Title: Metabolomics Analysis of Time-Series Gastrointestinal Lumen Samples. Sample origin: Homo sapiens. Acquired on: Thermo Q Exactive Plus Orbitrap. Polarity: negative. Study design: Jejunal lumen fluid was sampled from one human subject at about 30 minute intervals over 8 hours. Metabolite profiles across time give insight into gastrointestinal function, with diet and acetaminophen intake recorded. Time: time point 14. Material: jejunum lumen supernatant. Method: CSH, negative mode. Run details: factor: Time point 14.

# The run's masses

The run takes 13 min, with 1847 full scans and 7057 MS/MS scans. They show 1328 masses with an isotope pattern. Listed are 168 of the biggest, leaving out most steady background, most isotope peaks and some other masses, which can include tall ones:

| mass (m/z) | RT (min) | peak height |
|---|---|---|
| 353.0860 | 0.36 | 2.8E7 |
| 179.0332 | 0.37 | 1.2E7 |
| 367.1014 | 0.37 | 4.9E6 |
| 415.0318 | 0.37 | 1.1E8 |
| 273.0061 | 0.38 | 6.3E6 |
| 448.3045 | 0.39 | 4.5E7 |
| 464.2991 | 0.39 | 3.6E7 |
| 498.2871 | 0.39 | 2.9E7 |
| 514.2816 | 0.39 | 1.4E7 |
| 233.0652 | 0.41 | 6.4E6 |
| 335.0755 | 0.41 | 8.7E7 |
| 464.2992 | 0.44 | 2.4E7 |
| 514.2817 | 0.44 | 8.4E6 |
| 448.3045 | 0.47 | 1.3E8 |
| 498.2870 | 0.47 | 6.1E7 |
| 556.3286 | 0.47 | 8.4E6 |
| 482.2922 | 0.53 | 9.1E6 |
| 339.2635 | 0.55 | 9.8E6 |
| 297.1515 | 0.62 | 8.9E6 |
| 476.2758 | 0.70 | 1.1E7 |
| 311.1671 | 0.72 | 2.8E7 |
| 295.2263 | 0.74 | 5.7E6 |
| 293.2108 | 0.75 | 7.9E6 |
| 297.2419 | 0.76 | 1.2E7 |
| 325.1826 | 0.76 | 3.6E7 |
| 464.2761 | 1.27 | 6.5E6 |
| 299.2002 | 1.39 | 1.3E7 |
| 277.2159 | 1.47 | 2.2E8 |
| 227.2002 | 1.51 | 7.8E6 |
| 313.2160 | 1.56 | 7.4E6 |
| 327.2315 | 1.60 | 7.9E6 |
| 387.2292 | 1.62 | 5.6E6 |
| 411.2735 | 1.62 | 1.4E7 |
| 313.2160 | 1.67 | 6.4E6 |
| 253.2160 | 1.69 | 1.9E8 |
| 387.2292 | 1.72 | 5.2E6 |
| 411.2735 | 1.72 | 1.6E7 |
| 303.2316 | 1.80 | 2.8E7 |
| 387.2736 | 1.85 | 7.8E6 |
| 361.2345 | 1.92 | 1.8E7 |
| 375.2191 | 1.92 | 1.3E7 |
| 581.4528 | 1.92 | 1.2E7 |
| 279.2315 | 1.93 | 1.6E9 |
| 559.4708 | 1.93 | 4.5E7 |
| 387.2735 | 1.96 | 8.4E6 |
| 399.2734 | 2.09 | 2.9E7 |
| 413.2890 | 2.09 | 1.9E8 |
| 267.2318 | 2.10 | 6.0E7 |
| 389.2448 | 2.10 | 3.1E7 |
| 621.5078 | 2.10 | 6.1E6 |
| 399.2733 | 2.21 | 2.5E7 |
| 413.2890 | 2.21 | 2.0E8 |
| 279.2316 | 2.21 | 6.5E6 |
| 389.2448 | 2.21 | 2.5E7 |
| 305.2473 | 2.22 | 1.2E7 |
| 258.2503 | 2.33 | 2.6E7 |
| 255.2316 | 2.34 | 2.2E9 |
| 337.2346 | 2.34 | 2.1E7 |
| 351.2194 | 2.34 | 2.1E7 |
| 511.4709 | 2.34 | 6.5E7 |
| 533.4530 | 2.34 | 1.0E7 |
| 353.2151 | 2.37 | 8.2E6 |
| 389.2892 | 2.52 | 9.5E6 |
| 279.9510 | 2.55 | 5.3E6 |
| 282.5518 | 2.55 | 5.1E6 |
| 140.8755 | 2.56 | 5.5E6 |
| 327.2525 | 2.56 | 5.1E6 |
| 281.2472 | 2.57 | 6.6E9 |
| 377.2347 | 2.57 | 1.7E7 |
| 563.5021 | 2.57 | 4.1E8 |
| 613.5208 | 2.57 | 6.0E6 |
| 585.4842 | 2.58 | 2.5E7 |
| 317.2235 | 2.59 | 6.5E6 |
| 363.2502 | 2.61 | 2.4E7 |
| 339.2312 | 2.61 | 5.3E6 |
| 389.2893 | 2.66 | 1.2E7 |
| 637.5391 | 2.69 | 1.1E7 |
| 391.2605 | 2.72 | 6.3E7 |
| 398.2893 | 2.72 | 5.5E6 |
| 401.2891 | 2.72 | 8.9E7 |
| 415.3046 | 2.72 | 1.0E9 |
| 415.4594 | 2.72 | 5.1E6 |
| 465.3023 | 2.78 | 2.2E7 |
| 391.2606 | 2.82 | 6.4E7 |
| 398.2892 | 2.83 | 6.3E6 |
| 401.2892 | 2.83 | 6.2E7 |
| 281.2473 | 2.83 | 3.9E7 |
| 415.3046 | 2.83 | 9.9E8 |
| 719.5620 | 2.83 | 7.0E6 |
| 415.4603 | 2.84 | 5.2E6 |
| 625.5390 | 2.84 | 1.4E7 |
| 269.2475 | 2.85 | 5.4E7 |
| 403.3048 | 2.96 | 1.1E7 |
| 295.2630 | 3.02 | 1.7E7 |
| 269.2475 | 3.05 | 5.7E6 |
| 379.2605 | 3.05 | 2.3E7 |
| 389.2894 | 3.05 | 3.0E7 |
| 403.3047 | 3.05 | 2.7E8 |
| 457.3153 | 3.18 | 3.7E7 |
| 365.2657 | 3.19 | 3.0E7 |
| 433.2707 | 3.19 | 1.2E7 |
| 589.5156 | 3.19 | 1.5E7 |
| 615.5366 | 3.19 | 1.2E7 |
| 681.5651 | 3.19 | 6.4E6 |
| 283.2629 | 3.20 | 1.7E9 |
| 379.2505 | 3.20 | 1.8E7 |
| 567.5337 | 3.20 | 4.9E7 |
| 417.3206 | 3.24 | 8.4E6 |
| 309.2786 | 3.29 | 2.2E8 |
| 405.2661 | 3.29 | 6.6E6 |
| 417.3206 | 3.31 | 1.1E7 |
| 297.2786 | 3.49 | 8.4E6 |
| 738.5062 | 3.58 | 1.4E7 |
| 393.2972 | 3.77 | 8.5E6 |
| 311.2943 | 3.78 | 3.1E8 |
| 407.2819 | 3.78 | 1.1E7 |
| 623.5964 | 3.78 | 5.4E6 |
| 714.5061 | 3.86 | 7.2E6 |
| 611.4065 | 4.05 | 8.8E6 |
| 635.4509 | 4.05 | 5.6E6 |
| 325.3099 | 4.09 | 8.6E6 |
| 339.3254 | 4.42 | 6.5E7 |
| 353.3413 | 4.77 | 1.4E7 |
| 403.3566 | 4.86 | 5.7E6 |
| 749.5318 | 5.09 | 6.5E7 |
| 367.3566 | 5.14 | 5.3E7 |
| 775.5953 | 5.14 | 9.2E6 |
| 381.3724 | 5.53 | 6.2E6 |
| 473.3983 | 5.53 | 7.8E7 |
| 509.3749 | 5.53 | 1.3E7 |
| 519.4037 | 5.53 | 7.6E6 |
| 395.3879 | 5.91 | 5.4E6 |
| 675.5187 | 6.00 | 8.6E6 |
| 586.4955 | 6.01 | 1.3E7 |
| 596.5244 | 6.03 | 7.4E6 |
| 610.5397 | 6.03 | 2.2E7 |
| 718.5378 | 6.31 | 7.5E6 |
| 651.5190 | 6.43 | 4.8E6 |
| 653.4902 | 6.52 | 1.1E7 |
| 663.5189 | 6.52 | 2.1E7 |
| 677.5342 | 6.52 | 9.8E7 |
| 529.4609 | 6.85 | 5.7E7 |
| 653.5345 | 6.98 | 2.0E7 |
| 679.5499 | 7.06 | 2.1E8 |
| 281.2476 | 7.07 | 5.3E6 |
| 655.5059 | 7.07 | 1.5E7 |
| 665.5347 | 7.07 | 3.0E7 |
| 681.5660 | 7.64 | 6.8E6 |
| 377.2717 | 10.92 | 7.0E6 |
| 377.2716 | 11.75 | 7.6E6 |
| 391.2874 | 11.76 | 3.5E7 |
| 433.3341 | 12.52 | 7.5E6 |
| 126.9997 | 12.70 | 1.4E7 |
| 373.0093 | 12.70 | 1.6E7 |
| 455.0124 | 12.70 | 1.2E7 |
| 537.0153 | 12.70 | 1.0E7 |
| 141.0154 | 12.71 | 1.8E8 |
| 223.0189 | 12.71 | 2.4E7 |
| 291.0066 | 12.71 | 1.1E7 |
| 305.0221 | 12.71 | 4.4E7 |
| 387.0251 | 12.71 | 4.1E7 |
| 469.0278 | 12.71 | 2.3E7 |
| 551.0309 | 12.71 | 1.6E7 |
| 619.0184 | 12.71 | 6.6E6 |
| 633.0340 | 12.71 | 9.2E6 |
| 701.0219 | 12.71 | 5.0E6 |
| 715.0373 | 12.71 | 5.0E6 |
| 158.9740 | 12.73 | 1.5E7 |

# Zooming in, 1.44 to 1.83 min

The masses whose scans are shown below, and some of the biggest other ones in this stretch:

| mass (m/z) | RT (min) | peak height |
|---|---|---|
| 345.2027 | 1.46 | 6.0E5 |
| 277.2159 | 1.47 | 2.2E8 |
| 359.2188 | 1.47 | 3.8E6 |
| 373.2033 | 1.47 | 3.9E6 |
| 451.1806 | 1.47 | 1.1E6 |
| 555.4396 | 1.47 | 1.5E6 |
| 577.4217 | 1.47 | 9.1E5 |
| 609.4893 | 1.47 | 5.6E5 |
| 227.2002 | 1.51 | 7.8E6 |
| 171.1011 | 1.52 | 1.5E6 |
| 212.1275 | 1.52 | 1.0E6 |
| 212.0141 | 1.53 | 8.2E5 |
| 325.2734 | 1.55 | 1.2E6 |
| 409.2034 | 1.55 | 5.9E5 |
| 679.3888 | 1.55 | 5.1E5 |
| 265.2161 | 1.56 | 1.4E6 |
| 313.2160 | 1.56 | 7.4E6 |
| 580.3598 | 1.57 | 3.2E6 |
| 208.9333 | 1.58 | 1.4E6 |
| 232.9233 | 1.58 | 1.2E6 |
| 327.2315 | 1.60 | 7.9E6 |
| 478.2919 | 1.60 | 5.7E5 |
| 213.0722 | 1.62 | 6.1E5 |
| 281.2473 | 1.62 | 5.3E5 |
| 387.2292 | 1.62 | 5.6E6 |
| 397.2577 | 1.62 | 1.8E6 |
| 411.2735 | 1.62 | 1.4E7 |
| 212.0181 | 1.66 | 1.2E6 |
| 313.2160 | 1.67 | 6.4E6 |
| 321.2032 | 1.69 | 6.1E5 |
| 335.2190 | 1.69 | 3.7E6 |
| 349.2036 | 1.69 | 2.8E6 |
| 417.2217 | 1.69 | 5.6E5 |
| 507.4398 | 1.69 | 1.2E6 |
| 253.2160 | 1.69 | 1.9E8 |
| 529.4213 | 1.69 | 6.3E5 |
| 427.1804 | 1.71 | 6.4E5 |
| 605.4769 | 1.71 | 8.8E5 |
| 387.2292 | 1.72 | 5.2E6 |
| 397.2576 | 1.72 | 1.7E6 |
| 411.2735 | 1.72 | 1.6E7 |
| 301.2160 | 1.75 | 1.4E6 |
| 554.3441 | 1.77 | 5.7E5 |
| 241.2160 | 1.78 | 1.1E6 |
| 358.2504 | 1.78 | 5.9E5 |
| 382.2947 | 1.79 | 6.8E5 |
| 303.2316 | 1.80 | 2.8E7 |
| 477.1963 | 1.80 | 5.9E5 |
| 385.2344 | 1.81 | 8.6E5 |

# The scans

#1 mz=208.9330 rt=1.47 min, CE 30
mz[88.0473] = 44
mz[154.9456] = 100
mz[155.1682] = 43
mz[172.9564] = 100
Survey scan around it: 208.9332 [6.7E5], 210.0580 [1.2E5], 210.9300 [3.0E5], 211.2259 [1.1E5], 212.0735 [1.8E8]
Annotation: Tentative composition C7H4Cl3O-. A better scan would help confirm this. Estimated probability 0.86.
Peak formulas, by exact mass:
- 172.9564 = C7H3Cl2O- loss of HCl

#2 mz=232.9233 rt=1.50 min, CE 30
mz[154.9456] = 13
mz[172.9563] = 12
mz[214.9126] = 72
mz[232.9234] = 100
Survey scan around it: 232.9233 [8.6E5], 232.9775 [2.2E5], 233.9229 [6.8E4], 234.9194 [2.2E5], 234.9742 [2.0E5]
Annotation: Likely inorganic or metal-containing ion. Estimated probability 0.80.

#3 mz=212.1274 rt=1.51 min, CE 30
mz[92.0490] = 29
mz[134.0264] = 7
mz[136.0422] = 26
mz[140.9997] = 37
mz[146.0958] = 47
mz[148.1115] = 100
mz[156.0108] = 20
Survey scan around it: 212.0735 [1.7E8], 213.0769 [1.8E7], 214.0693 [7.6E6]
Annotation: Mass differences fit CH2O2 + H2O to 148.1115. The spectrum may be mixed.

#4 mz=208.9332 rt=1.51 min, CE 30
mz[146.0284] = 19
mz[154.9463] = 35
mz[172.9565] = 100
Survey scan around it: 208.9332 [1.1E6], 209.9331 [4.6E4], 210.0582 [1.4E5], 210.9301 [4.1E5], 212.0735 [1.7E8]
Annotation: Likely inorganic or metal-containing ion. Estimated probability 0.80.

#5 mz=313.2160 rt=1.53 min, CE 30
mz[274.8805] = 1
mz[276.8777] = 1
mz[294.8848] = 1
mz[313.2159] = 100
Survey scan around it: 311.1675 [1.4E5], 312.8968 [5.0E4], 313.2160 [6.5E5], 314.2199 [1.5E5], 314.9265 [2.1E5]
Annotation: Tentative composition C21H29O2-.

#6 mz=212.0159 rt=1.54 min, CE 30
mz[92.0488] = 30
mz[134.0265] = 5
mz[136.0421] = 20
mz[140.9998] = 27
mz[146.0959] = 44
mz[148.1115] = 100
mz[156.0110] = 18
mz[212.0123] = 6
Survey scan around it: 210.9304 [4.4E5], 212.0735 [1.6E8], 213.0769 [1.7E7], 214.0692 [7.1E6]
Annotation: Unassigned. The spectrum may be mixed.

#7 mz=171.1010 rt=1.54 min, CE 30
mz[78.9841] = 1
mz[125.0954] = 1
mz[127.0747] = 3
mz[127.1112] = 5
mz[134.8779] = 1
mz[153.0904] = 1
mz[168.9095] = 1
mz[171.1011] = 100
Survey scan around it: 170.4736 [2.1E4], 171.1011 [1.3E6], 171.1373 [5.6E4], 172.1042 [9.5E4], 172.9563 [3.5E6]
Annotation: The ion is C9H15O3-. Estimated probability 0.91.
Peak formulas, by exact mass:
- 125.0954 = C8H13O- loss of CH2O2
- 127.0747 = C7H11O2- loss of C2H4O
- 127.1112 = C8H15O- loss of CO2
- 153.0904 = C9H13O2- loss of H2O
- 171.1011 = C9H15O3- precursor

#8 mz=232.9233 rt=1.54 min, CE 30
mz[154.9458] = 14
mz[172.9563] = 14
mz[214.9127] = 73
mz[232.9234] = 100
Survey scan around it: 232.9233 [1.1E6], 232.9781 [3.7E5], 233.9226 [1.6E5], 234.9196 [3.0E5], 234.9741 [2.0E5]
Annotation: Likely inorganic or metal-containing ion. Estimated probability 0.80.

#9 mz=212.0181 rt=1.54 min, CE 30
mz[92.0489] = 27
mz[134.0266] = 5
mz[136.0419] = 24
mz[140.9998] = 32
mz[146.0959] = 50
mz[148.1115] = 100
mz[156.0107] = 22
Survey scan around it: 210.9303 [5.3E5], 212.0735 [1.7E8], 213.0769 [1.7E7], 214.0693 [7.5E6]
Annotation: Not annotated. The spectrum may be mixed.

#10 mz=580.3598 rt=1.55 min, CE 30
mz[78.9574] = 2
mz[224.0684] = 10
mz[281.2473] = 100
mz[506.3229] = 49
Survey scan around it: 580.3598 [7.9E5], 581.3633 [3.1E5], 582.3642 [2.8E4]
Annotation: A weak lead: LPC 18:1, C26H52NO7P, [M+CH3COO]-. Estimated probability 0.57.
Peak formulas, by exact mass:
- 224.0684 = C7H15NO5P-
- 281.2473 = C18H33O2-
- 506.3229 = C25H49NO7P- loss of C3H6O2

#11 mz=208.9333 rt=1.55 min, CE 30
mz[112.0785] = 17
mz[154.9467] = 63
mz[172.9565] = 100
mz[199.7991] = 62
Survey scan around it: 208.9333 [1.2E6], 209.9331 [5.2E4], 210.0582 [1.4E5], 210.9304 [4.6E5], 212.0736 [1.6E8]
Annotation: Likely inorganic or metal-containing ion. Estimated probability 0.65.

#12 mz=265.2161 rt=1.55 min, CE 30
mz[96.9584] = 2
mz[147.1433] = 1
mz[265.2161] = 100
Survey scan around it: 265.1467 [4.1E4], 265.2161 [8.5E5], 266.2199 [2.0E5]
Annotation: Tentative composition C17H29O2-. A better scan would help confirm this.

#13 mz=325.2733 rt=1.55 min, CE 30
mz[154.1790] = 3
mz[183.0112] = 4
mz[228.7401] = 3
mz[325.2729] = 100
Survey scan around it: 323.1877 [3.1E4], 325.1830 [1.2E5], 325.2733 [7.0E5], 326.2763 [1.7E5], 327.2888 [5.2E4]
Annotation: Tentative composition C20H37O3-.

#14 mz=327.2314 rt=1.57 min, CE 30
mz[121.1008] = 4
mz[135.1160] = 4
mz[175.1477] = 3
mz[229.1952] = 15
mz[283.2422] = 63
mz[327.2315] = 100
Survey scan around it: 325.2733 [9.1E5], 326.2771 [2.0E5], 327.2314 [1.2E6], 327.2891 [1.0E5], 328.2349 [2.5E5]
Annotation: A weak lead: FA 22:6, C22H32O2, [M-H]-. Estimated probability 0.51.
Peak formulas, by exact mass:
- 121.1008 = C9H13-
- 135.1160 = C10H15-
- 175.1477 = C13H19-
- 229.1952 = C17H25- loss of C5H6O2
- 283.2422 = C21H31- loss of CO2
- 327.2315 = C22H31O2- precursor

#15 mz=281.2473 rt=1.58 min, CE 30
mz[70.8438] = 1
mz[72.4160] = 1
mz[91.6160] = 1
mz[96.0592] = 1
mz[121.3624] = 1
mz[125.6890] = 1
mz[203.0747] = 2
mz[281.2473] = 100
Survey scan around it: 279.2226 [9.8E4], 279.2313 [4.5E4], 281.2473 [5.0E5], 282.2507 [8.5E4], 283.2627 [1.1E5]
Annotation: Tentative composition C18H33O2-. A better scan would help confirm this.

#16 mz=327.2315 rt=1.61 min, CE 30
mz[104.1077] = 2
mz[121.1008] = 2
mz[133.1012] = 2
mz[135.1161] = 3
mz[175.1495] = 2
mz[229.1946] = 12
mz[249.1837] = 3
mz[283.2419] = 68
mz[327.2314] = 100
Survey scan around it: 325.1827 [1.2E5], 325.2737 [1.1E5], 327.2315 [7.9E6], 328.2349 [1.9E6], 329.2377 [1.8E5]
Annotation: A weak lead: FA 22:6, C22H32O2, [M-H]-. Estimated probability 0.51.
Peak formulas, by exact mass:
- 229.1946 = C17H25- loss of C5H6O2
- 283.2419 = C21H31- loss of CO2
- 327.2314 = C22H31O2- precursor

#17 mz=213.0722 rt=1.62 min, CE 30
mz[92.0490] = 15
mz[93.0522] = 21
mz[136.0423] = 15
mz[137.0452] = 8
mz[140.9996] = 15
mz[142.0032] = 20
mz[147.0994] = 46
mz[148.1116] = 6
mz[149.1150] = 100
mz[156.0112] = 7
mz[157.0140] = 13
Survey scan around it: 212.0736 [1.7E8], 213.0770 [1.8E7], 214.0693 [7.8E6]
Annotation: No confident match or formula. The spectrum may be mixed.

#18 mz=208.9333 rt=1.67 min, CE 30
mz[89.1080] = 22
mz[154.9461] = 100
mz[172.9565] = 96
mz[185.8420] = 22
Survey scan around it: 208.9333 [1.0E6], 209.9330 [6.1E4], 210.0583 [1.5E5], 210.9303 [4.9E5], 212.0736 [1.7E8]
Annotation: Likely inorganic or metal-containing ion. Estimated probability 0.65.

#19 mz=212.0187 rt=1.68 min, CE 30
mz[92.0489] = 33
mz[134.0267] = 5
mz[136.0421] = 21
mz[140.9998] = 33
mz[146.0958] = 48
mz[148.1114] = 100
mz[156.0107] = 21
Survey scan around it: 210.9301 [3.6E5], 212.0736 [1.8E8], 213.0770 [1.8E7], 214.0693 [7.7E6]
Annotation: No confident match or formula. The spectrum may be mixed.

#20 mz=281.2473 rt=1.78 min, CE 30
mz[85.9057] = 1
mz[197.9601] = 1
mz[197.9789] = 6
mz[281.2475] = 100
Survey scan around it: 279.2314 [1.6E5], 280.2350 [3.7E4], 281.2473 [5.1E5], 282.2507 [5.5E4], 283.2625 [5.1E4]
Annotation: Tentative composition C18H33O2-.

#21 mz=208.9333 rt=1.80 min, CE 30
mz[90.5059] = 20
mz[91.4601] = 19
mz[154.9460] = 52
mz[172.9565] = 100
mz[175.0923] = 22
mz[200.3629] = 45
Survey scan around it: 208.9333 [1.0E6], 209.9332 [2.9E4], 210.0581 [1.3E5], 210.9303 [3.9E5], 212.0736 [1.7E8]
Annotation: The ion is C7H4Cl3O-. A better scan would help confirm this.

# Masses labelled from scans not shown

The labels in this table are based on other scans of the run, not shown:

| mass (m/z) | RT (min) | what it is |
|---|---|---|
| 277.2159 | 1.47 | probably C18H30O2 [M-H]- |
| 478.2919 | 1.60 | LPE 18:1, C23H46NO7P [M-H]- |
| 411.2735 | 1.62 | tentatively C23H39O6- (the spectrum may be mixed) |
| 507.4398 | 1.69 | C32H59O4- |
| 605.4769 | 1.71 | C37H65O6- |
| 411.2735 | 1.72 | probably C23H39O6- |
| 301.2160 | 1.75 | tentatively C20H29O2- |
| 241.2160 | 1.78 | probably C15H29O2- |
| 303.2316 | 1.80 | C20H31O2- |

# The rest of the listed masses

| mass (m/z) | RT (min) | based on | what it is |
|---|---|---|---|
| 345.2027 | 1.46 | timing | probably [M-H+HCOONa]- of the molecule that gives 277.2159 (C18H30O2) |
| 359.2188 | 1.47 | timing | probably [M-H+CH3COONa]- of the molecule that gives 277.2159 (C18H30O2) |
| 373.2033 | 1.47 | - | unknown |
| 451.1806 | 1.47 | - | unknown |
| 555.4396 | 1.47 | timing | probably [2M-H]- of the molecule that gives 277.2159 (C18H30O2) |
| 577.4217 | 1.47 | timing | probably [2M+Na-2H]- of the molecule that gives 277.2159 (C18H30O2) |
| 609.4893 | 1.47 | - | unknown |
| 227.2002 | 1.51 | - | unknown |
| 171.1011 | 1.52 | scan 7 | C9H15O3- |
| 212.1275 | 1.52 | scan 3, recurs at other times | unknown (perhaps background, or a peak's tail) |
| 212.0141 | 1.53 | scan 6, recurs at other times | unknown (perhaps background, or a peak's tail) |
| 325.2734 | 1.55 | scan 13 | tentatively C20H37O3- |
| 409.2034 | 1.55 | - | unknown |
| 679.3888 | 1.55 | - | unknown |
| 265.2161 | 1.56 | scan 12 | tentatively C17H29O2- |
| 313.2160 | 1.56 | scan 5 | tentatively C21H29O2- |
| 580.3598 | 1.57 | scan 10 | tentatively LPC 18:1, C26H52NO7P [M+CH3COO]- |
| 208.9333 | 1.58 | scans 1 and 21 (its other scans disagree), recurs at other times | tentatively C7H4Cl3O- (perhaps background, or a peak's tail) |
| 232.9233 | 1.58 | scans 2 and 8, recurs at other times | probably an inorganic or metal-containing ion (perhaps background, or a peak's tail) |
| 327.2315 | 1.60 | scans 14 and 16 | tentatively FA 22:6, C22H32O2 [M-H]- |
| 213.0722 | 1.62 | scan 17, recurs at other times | unknown (perhaps background, or a peak's tail) |
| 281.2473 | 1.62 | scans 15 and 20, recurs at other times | tentatively C18H33O2- (perhaps background, or a peak's tail) |
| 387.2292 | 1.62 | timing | probably [M+Cl]- of the molecule that gives 411.2735 (tentatively C21H36O4) |
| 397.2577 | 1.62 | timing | probably [M+HCOO]- of the molecule that gives 411.2735 (tentatively C21H36O4) |
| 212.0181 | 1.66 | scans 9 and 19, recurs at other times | unknown (perhaps background, or a peak's tail) |
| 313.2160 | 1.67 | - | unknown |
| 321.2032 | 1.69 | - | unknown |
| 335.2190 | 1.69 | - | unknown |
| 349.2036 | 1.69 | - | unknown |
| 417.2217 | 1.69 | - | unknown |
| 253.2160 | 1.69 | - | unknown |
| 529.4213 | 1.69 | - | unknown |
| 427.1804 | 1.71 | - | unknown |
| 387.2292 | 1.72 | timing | probably [M+Cl]- of the molecule that gives 411.2735 (C21H36O4) |
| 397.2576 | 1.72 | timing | probably [M+HCOO]- of the molecule that gives 411.2735 (C21H36O4) |
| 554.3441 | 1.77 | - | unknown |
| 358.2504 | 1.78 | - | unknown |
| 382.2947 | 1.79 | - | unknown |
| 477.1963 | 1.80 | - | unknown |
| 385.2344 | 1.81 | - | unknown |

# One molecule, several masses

- At 1.47 min, 5 masses probably come from one molecule, C18H30O2: 277.2159 [M-H]-, 345.2027 [M-H+HCOONa]-, 359.2188 [M-H+CH3COONa]-, 555.4396 [2M-H]- and 577.4217 [2M+Na-2H]-.
- At 1.62 min, 3 masses probably come from one molecule, C21H36O4: 411.2735 [M+CH3COO]-, 397.2577 [M+HCOO]- and 387.2292 [M+Cl]-.
- At 1.72 min, 3 masses probably come from one molecule, C21H36O4: 411.2735 [M+CH3COO]-, 397.2576 [M+HCOO]- and 387.2292 [M+Cl]-.